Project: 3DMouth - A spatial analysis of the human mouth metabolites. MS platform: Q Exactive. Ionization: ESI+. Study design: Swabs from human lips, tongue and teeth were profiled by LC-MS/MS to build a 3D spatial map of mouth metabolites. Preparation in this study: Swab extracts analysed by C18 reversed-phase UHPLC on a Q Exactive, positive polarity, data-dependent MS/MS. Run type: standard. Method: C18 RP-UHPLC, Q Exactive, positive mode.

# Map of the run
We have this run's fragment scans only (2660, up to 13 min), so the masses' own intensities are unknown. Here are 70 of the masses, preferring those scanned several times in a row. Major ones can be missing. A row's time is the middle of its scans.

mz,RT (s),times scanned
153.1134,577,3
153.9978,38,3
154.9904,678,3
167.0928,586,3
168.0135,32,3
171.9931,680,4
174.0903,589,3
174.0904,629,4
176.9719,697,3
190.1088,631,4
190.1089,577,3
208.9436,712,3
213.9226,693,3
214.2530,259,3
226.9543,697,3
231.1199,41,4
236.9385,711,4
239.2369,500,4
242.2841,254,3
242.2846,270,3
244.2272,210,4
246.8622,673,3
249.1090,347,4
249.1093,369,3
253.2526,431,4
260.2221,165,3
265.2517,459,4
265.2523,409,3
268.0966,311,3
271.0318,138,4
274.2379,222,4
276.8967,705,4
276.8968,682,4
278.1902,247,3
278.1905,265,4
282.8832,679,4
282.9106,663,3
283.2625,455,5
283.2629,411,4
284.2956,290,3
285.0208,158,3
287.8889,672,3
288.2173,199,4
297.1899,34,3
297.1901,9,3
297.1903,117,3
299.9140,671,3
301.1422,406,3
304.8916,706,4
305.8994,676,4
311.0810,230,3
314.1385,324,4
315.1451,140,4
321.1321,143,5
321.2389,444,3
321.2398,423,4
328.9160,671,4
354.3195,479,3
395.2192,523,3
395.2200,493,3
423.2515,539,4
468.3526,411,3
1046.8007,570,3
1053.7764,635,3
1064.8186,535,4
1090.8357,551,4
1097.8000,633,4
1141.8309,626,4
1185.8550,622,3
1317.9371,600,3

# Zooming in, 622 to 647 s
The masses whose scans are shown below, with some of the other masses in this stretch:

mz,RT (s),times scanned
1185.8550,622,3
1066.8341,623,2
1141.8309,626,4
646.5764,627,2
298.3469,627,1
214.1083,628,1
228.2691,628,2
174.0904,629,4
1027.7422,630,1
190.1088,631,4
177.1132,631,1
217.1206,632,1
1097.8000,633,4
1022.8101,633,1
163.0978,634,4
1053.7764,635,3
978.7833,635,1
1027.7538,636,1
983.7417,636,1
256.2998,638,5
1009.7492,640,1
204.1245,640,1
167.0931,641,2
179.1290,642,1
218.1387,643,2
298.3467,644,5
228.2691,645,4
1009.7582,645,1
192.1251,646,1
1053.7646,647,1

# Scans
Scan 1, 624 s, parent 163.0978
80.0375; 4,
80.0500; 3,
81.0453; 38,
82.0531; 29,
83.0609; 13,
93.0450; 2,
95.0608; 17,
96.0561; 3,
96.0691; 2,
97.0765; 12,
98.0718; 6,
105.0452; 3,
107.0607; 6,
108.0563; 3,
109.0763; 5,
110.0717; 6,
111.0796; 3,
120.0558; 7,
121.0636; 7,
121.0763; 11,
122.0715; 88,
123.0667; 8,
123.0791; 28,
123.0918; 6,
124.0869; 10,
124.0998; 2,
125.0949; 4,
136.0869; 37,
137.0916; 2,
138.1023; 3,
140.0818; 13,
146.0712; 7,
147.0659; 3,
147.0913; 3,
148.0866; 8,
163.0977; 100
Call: Composition C8H11N4+; not identified further. (p = 1.00).
Fragment ions: 163.0977 C8H11N4+ (precursor) | 146.0712 C8H8N3+ (NH3 lost) | 136.0869 C7H10N3+ (HCN lost) | 124.0869 C6H10N3+ (C2HN lost) | 123.0918 C7H11N2+ (CN2 lost) | 123.0667 C5H7N4+ (C3H4 lost) | 122.0715 C6H8N3+ (C2H3N lost) | 121.0763 C7H9N2+ (CH2N2 lost) | 120.0558 C6H6N3+ (C2H5N lost) | 110.0717 C5H8N3+ (C3H3N lost) | 109.0763 C6H9N2+ (C2H2N2 lost) | 107.0607 C6H7N2+ (C2H4N2 lost) | 98.0718 C4H8N3+ (C4H3N lost) | 97.0765 C5H9N2+ (C3H2N2 lost) | 95.0608 C5H7N2+ (C3H4N2 lost) | 83.0609 C4H7N2+ (C4H4N2 lost) | 81.0453 C4H5N2+ (C4H6N2 lost)

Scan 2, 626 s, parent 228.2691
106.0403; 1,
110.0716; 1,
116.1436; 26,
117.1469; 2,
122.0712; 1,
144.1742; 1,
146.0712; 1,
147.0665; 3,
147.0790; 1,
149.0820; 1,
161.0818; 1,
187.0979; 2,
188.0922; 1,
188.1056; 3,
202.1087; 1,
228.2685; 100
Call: Composition C15H34N+; not identified further. (p = 0.96). Class: Organonitrogen compounds.
Fragment ions: 228.2685 C15H34N+ (precursor) | 116.1436 C7H18N+

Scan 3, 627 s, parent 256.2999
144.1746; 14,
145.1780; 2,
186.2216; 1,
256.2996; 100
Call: Composition C17H38N+; not identified further. (p = 1.00). Class: Organonitrogen compounds.
Fragment ions: 256.2996 C17H38N+ (precursor) | 186.2216 C12H28N+ (C5H10 lost) | 144.1746 C9H22N+

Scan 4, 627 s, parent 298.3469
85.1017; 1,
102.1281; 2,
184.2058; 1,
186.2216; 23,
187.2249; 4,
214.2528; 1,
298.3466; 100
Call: Composition C20H44N+; not identified further. (p = 0.97). Class: Organonitrogen compounds.
Fragment ions: 298.3466 C20H44N+ (precursor) | 186.2216 C12H28N+ | 102.1281 C6H16N+

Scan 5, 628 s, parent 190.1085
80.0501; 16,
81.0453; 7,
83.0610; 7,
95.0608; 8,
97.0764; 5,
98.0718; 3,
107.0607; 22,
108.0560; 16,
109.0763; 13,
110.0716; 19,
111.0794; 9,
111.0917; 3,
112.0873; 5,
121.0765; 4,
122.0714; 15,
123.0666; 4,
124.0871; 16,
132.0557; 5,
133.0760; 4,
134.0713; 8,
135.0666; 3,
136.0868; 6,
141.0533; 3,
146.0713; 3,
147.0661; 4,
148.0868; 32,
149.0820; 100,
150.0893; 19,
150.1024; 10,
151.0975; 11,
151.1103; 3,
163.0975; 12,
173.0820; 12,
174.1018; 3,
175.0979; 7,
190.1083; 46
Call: Composition C9H12N5+; not identified further. (p = 0.97).
Fragment ions: 190.1083 C9H12N5+ (precursor) | 173.0820 C9H9N4+ (NH3 lost) | 163.0975 C8H11N4+ (HCN lost) | 151.0975 C7H11N4+ (C2HN lost) | 150.1024 C8H12N3+ (CN2 lost) | 149.0820 C7H9N4+ (C2H3N lost) | 148.0868 C8H10N3+ (CH2N2 lost) | 147.0661 C7H7N4+ (C2H5N lost) | 136.0868 C7H10N3+ (C2H2N2 lost) | 134.0713 C7H8N3+ (C2H4N2 lost) | 133.0760 C8H9N2+ (CH3N3 lost) | 132.0557 C7H6N3+ (C2H6N2 lost) | 124.0871 C6H10N3+ (C3H2N2 lost) | 122.0714 C6H8N3+ (C3H4N2 lost) | 121.0765 C7H9N2+ (C2H3N3 lost) | 112.0873 C5H10N3+ (C4H2N2 lost) | 110.0716 C5H8N3+ (C4H4N2 lost) | 109.0763 C6H9N2+ (C3H3N3 lost) | 108.0560 C5H6N3+ (C4H6N2 lost) | 107.0607 C6H7N2+ (C3H5N3 lost) | 97.0764 C5H9N2+ (C4H3N3 lost) | 95.0608 C5H7N2+ (C4H5N3 lost) | 83.0610 C4H7N2+ | 81.0453 C4H5N2+ | 80.0501 C5H6N+

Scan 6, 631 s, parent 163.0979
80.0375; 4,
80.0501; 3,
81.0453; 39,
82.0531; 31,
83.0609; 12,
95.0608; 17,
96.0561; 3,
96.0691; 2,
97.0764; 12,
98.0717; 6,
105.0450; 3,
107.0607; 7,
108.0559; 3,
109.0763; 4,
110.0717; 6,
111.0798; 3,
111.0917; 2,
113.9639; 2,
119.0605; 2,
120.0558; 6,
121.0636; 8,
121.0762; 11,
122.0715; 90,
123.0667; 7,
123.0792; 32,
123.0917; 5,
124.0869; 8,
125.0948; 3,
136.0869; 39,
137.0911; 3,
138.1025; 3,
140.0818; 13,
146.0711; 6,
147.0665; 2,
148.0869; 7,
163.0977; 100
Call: Composition C8H11N4+; not identified further. (p = 1.00).
Fragment ions: 163.0977 C8H11N4+ (precursor) | 146.0711 C8H8N3+ (NH3 lost) | 136.0869 C7H10N3+ (HCN lost) | 124.0869 C6H10N3+ (C2HN lost) | 123.0917 C7H11N2+ (CN2 lost) | 123.0667 C5H7N4+ (C3H4 lost) | 122.0715 C6H8N3+ (C2H3N lost) | 121.0762 C7H9N2+ (CH2N2 lost) | 120.0558 C6H6N3+ (C2H5N lost) | 110.0717 C5H8N3+ (C3H3N lost) | 109.0763 C6H9N2+ (C2H2N2 lost) | 107.0607 C6H7N2+ (C2H4N2 lost) | 98.0717 C4H8N3+ (C4H3N lost) | 97.0764 C5H9N2+ (C3H2N2 lost) | 95.0608 C5H7N2+ (C3H4N2 lost) | 83.0609 C4H7N2+ (C4H4N2 lost) | 81.0453 C4H5N2+ (C4H6N2 lost)

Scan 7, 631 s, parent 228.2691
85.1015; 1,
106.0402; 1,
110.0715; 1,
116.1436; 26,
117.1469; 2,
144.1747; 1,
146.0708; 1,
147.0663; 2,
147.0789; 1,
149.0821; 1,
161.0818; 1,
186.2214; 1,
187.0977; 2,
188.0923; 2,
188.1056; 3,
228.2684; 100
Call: Composition C15H34N+; not identified further. (p = 0.96). Class: Organonitrogen compounds.
Fragment ions: 228.2684 C15H34N+ (precursor) | 116.1436 C7H18N+

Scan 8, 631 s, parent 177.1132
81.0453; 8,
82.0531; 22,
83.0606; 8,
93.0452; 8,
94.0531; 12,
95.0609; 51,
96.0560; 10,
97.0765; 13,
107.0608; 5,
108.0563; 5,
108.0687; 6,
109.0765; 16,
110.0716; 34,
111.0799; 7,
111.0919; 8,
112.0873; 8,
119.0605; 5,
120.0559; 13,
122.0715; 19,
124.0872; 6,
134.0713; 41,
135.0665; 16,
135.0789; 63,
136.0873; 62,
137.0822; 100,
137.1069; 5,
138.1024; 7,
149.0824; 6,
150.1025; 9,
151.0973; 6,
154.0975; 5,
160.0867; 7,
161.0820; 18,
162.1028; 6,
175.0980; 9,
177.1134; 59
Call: Composition C9H13N4+; not identified further. (p = 0.99).
Fragment ions: 177.1134 C9H13N4+ (precursor) | 161.0820 C8H9N4+ (CH4 lost) | 160.0867 C9H10N3+ (NH3 lost) | 151.0973 C7H11N4+ (C2H2 lost) | 150.1025 C8H12N3+ (HCN lost) | 149.0824 C7H9N4+ (C2H4 lost) | 138.1024 C7H12N3+ (C2HN lost) | 137.1069 C8H13N2+ (CN2 lost) | 137.0822 C6H9N4+ (C3H4 lost) | 136.0873 C7H10N3+ (C2H3N lost) | 135.0665 C6H7N4+ (C3H6 lost) | 134.0713 C7H8N3+ (C2H5N lost) | 124.0872 C6H10N3+ (C3H3N lost) | 122.0715 C6H8N3+ (C3H5N lost) | 120.0559 C6H6N3+ (C3H7N lost) | 119.0605 C7H7N2+ (C2H6N2 lost) | 112.0873 C5H10N3+ (C4H3N lost) | 111.0919 C6H11N2+ (C3H2N2 lost) | 110.0716 C5H8N3+ (C4H5N lost) | 109.0765 C6H9N2+ (C3H4N2 lost) | 108.0563 C5H6N3+ (C4H7N lost) | 107.0608 C6H7N2+ (C3H6N2 lost) | 97.0765 C5H9N2+ (C4H4N2 lost) | 96.0560 C4H6N3+ (C5H7N lost) | 95.0609 C5H7N2+ (C4H6N2 lost) | 93.0452 C5H5N2+ (C4H8N2 lost) | 83.0606 C4H7N2+ (C5H6N2 lost) | 81.0453 C4H5N2+ (C5H8N2 lost)

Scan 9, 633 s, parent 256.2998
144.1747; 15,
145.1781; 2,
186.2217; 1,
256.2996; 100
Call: Composition C17H38N+; not identified further. (p = 1.00). Class: Organonitrogen compounds.
Fragment ions: 256.2996 C17H38N+ (precursor) | 186.2217 C12H28N+ (C5H10 lost) | 144.1747 C9H22N+

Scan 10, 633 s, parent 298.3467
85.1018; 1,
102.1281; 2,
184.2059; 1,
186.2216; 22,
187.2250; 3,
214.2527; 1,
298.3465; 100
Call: Composition C20H44N+; not identified further. (p = 0.97). Class: Organonitrogen compounds.
Fragment ions: 298.3465 C20H44N+ (precursor) | 186.2216 C12H28N+ | 102.1281 C6H16N+

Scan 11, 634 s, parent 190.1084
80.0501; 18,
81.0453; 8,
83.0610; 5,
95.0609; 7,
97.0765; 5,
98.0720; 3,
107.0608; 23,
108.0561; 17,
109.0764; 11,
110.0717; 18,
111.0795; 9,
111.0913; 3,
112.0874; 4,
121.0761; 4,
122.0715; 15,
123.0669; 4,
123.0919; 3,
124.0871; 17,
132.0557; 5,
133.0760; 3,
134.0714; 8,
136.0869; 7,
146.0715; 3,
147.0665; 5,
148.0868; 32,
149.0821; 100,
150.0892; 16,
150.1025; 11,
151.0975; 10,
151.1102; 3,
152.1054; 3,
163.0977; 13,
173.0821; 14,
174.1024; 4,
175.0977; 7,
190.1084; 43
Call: Composition C9H12N5+; not identified further. (p = 0.97).
Fragment ions: 190.1084 C9H12N5+ (precursor) | 173.0821 C9H9N4+ (NH3 lost) | 163.0977 C8H11N4+ (HCN lost) | 151.0975 C7H11N4+ (C2HN lost) | 150.1025 C8H12N3+ (CN2 lost) | 149.0821 C7H9N4+ (C2H3N lost) | 148.0868 C8H10N3+ (CH2N2 lost) | 147.0665 C7H7N4+ (C2H5N lost) | 136.0869 C7H10N3+ (C2H2N2 lost) | 134.0714 C7H8N3+ (C2H4N2 lost) | 132.0557 C7H6N3+ (C2H6N2 lost) | 124.0871 C6H10N3+ (C3H2N2 lost) | 123.0669 C5H7N4+ (C4H5N lost) | 122.0715 C6H8N3+ (C3H4N2 lost) | 112.0874 C5H10N3+ (C4H2N2 lost) | 110.0717 C5H8N3+ (C4H4N2 lost) | 109.0764 C6H9N2+ (C3H3N3 lost) | 108.0561 C5H6N3+ (C4H6N2 lost) | 107.0608 C6H7N2+ (C3H5N3 lost) | 97.0765 C5H9N2+ (C4H3N3 lost) | 95.0609 C5H7N2+ (C4H5N3 lost) | 83.0610 C4H7N2+ | 81.0453 C4H5N2+ | 80.0501 C5H6N+

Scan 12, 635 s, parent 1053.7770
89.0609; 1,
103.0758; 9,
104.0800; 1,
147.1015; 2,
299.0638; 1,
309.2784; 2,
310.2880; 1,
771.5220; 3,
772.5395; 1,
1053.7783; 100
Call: Ion C58H110NaO14+, likely [M+Na]+ of C58H110O14; structure open. Another ion of the same compound would help confirm this. (p = 0.80).
Fragment ions: 1053.7783 C58H110NaO14+ (precursor) | 299.0638 C9H15O11+ | 147.1015 C7H15O3+ | 103.0758 C5H11O2+

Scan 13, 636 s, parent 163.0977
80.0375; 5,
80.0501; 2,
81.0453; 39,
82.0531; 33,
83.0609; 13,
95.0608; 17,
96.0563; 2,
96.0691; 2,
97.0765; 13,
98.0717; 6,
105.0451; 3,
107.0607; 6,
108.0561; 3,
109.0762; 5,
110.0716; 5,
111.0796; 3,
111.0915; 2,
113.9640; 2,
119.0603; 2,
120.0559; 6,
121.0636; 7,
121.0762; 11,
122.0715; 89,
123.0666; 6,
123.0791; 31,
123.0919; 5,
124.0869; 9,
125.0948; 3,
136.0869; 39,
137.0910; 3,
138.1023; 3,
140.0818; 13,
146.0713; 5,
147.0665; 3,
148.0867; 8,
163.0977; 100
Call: Composition C8H11N4+; not identified further. (p = 1.00).
Fragment ions: 163.0977 C8H11N4+ (precursor) | 146.0713 C8H8N3+ (NH3 lost) | 136.0869 C7H10N3+ (HCN lost) | 124.0869 C6H10N3+ (C2HN lost) | 123.0919 C7H11N2+ (CN2 lost) | 123.0666 C5H7N4+ (C3H4 lost) | 122.0715 C6H8N3+ (C2H3N lost) | 121.0762 C7H9N2+ (CH2N2 lost) | 120.0559 C6H6N3+ (C2H5N lost) | 110.0716 C5H8N3+ (C3H3N lost) | 109.0762 C6H9N2+ (C2H2N2 lost) | 107.0607 C6H7N2+ (C2H4N2 lost) | 98.0717 C4H8N3+ (C4H3N lost) | 97.0765 C5H9N2+ (C3H2N2 lost) | 95.0608 C5H7N2+ (C3H4N2 lost) | 83.0609 C4H7N2+ (C4H4N2 lost) | 81.0453 C4H5N2+ (C4H6N2 lost)

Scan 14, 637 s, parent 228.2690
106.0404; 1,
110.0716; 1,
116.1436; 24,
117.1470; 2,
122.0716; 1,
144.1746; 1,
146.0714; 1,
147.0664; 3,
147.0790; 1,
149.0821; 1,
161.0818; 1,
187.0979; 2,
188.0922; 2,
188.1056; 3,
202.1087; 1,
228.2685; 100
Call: Composition C15H34N+; not identified further. (p = 0.96). Class: Organonitrogen compounds.
Fragment ions: 228.2685 C15H34N+ (precursor) | 116.1436 C7H18N+

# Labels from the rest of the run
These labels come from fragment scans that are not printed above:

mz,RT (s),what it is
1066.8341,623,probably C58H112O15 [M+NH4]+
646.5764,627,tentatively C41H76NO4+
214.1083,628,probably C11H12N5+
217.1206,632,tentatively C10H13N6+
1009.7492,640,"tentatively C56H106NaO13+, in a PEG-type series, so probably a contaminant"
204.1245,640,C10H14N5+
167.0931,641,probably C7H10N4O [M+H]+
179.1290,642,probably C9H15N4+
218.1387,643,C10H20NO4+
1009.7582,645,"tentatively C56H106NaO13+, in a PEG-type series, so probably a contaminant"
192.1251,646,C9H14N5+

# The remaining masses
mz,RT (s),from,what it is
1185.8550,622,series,"likely a PEG-type polymer or detergent, one of a series with steps of C2H4O"
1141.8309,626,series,"likely a PEG-type polymer or detergent, one of a series with steps of C2H4O"
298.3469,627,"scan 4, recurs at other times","C20H44N+ (perhaps background, or a peak's tail)"
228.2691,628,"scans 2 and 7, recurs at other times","C15H34N+ (perhaps background, or a peak's tail)"
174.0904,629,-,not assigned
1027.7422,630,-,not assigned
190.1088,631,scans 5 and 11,C9H12N5+
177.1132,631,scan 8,C9H13N4+
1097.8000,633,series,"likely a PEG-type polymer or detergent, one of a series with steps of C2H4O"
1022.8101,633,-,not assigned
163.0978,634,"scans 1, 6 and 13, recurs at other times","C8H11N4+ (perhaps background, or a peak's tail)"
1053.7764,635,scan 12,"probably C58H110O14 [M+Na]+, in a PEG-type series, so probably a contaminant"
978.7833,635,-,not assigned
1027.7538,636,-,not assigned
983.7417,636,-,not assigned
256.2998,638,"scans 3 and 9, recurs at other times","C17H38N+ (perhaps background, or a peak's tail)"
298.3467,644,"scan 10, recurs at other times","C20H44N+ (perhaps background, or a peak's tail)"
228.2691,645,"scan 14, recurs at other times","C15H34N+ (perhaps background, or a peak's tail)"
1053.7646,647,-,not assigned